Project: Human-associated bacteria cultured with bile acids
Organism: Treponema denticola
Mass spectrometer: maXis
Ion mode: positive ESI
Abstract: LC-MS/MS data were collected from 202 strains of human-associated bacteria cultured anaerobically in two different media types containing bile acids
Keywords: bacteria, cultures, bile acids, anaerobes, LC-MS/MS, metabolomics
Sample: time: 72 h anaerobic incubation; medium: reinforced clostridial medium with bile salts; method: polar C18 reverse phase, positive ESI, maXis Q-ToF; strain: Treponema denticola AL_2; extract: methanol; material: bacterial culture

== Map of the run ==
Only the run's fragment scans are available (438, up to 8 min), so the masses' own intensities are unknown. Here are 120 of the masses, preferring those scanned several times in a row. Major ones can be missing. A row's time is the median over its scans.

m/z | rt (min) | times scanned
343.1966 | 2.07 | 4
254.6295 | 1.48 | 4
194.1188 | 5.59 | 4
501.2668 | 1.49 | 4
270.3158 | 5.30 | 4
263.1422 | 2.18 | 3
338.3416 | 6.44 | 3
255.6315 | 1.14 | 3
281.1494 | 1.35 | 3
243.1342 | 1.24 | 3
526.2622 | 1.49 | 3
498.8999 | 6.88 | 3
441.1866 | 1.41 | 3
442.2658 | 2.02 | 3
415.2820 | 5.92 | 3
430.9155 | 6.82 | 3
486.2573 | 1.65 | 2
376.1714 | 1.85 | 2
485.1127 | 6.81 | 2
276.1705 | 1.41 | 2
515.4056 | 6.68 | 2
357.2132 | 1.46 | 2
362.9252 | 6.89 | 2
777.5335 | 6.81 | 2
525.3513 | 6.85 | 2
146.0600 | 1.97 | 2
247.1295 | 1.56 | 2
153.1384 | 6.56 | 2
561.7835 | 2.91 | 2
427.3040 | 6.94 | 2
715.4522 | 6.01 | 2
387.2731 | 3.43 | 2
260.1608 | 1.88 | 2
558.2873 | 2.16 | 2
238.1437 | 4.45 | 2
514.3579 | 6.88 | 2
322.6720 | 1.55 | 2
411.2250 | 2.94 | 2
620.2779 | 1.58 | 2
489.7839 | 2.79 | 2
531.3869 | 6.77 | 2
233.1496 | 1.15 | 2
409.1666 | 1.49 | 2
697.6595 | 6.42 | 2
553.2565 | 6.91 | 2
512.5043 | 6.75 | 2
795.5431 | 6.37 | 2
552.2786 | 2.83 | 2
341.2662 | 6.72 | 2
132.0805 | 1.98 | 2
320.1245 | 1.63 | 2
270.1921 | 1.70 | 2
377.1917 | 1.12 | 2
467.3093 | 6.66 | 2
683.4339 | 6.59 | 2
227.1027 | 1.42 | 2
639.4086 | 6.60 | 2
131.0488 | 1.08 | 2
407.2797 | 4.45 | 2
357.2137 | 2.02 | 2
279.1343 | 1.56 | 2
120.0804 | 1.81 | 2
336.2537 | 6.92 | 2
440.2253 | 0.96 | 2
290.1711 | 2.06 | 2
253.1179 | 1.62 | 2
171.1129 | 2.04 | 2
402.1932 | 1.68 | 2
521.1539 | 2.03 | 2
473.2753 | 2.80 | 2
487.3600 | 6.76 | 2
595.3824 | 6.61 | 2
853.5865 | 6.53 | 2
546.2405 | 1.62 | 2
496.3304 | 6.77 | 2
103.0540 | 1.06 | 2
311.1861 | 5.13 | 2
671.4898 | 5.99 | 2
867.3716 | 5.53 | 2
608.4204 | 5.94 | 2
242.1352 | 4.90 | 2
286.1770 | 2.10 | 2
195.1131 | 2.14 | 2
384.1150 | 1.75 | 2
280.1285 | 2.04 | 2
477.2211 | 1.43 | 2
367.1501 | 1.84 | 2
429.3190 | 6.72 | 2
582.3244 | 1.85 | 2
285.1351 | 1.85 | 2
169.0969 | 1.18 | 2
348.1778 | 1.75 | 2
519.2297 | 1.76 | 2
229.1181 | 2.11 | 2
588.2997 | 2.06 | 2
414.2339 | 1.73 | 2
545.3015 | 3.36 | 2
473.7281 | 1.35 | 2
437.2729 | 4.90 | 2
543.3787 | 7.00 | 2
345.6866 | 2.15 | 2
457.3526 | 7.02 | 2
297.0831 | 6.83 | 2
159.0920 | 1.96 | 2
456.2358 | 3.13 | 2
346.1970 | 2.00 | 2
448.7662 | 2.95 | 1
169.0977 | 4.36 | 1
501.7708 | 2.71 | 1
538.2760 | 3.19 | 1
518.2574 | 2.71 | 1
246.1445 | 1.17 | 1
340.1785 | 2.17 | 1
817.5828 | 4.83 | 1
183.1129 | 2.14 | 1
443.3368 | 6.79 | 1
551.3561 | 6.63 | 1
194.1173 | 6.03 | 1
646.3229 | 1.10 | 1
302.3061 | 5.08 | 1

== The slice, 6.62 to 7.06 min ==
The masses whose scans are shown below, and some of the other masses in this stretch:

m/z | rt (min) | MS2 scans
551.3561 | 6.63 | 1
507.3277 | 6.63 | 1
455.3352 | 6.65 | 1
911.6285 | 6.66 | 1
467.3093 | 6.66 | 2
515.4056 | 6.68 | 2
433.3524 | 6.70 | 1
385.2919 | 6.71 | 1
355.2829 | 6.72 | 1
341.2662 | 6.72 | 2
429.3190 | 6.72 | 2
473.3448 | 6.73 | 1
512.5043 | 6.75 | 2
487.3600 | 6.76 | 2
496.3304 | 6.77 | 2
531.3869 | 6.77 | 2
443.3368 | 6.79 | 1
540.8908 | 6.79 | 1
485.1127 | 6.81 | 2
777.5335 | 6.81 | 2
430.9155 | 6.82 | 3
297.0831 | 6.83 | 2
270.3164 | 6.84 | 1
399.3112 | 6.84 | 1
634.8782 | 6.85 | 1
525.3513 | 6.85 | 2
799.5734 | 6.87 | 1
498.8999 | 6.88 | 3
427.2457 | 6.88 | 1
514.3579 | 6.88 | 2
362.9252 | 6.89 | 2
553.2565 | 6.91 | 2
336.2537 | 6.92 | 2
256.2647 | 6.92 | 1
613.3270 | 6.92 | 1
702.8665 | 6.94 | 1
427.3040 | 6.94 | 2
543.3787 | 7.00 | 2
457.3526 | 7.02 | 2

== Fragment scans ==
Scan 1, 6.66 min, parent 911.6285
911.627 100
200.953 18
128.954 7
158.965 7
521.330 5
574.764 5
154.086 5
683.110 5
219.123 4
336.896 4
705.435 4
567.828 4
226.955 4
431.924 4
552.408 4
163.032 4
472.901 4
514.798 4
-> By mass alone: 154.086 C8H12NO2+.

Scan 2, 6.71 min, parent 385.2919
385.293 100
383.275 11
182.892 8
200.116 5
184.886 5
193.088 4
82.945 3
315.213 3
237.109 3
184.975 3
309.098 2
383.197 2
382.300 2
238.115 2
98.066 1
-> Reads as siloxane background ion. This scan alone may not settle the call. Confidence 0.81.

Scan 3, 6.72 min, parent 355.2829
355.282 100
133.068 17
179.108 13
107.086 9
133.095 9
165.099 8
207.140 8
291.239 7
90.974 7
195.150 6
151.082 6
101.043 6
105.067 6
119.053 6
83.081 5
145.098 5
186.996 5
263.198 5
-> Tentative composition C21H39O4+. This scan alone may not settle the call.

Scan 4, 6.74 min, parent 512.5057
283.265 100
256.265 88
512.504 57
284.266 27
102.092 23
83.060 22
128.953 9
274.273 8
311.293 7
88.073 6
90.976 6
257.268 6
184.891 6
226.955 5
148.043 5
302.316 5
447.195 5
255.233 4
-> Ion formula C32H66NO3+; adduct and structure open. This scan alone may not settle the call.

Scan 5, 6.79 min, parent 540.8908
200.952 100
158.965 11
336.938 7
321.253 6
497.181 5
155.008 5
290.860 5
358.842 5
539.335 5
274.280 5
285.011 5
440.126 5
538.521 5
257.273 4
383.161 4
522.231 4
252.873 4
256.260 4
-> Reads as inorganic or metal-containing ion. This scan alone may not settle the call. Confidence 0.67.

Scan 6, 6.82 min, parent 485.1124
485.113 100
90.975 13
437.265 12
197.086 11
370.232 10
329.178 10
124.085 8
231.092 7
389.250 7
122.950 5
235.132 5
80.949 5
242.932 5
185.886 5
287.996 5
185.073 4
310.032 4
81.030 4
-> Tentative composition C23H21F3N2NaO3S+. Another ion of the same compound would help confirm this. Confidence 0.83.
Peak assignments: m/z 122.950 C3NaO2S+; m/z 197.086 C8H12F2N2Na+; m/z 485.113 C23H21F3N2NaO3S+ (precursor)

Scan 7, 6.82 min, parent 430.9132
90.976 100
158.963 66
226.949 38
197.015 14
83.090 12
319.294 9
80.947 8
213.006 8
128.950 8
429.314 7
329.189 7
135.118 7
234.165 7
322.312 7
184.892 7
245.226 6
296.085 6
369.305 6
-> Reads as salt cluster ion. Confidence 0.80.

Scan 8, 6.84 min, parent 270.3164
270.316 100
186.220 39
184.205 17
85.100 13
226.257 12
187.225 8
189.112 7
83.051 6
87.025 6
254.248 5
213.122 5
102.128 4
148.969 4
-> Ion formula C18H40N+; adduct and structure open. This scan alone may not settle the call.

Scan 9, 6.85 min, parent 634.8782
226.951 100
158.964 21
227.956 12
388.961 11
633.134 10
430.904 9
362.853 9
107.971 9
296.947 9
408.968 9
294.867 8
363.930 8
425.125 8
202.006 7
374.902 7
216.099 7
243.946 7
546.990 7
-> Reads as salt cluster ion. This scan alone may not settle the call. Confidence 0.78.

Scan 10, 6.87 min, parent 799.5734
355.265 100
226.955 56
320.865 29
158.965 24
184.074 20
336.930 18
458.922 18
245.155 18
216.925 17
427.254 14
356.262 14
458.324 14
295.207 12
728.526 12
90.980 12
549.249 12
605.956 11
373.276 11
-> Tentative composition C48H79O9+. This scan alone may not settle the call. Much of the strong signal is not assigned to this ion.

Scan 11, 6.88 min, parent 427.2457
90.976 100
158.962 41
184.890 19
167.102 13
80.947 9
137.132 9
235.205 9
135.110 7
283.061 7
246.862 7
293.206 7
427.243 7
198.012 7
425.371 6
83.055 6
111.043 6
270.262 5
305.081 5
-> Tentative composition C24H36NaO5+. This scan alone may not settle the call. Much of the strong signal is not assigned to this ion.

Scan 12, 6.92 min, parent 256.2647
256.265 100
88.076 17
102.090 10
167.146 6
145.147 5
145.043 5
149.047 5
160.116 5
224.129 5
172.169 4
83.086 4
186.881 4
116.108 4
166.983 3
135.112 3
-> By mass alone: 88.076 C4H10NO+.

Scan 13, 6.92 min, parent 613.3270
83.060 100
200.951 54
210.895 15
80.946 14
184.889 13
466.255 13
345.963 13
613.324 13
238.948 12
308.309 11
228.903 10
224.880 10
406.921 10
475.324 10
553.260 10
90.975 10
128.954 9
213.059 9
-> Tentative composition C34H37N12+. This scan alone may not settle the call. Much of the strong signal is not assigned to this ion.

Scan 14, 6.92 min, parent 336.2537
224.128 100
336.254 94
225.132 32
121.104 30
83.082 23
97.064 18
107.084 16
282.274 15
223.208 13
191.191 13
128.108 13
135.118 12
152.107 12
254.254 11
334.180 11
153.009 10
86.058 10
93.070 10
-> Ion formula C20H34NO3+; adduct and structure open.

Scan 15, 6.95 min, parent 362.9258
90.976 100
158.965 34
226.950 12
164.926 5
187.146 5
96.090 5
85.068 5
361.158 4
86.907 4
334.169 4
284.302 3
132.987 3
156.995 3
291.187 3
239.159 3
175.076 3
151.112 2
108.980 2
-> Reads as salt cluster ion. Confidence 0.80.

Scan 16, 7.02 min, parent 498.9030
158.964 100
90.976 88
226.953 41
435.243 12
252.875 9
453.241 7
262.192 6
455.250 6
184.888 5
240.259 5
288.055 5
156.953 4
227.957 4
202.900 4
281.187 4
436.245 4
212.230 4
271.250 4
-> Reads as salt cluster ion. Confidence 0.80.

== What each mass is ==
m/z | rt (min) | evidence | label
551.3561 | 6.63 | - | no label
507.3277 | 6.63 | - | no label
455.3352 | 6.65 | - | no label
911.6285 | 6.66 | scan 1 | no label
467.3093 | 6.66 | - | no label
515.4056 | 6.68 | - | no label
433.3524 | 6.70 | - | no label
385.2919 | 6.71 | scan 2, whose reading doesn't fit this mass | no label
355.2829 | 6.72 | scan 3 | tentatively C21H39O4+
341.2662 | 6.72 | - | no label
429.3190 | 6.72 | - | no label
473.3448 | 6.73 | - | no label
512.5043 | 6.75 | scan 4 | probably C32H66NO3+
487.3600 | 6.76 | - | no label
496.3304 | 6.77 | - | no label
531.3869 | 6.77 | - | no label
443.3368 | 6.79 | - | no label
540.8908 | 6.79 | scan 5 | probably an inorganic or metal-containing ion
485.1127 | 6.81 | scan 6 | tentatively C23H21F3N2NaO3S+
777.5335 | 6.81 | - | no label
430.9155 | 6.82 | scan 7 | probably a salt cluster ion
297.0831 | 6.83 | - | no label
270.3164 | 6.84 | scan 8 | probably C18H40N+
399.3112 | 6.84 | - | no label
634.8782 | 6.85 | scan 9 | probably a salt cluster ion
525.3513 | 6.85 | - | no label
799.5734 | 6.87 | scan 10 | tentatively C48H79O9+ (the spectrum may be mixed)
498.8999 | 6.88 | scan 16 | probably a salt cluster ion
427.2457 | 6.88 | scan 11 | tentatively C24H36NaO5+ (the spectrum may be mixed)
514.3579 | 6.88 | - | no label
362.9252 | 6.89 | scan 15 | probably a salt cluster ion
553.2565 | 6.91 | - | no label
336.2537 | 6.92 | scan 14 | probably C20H34NO3+
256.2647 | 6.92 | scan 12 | no label
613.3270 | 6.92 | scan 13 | tentatively C34H37N12+ (the spectrum may be mixed)
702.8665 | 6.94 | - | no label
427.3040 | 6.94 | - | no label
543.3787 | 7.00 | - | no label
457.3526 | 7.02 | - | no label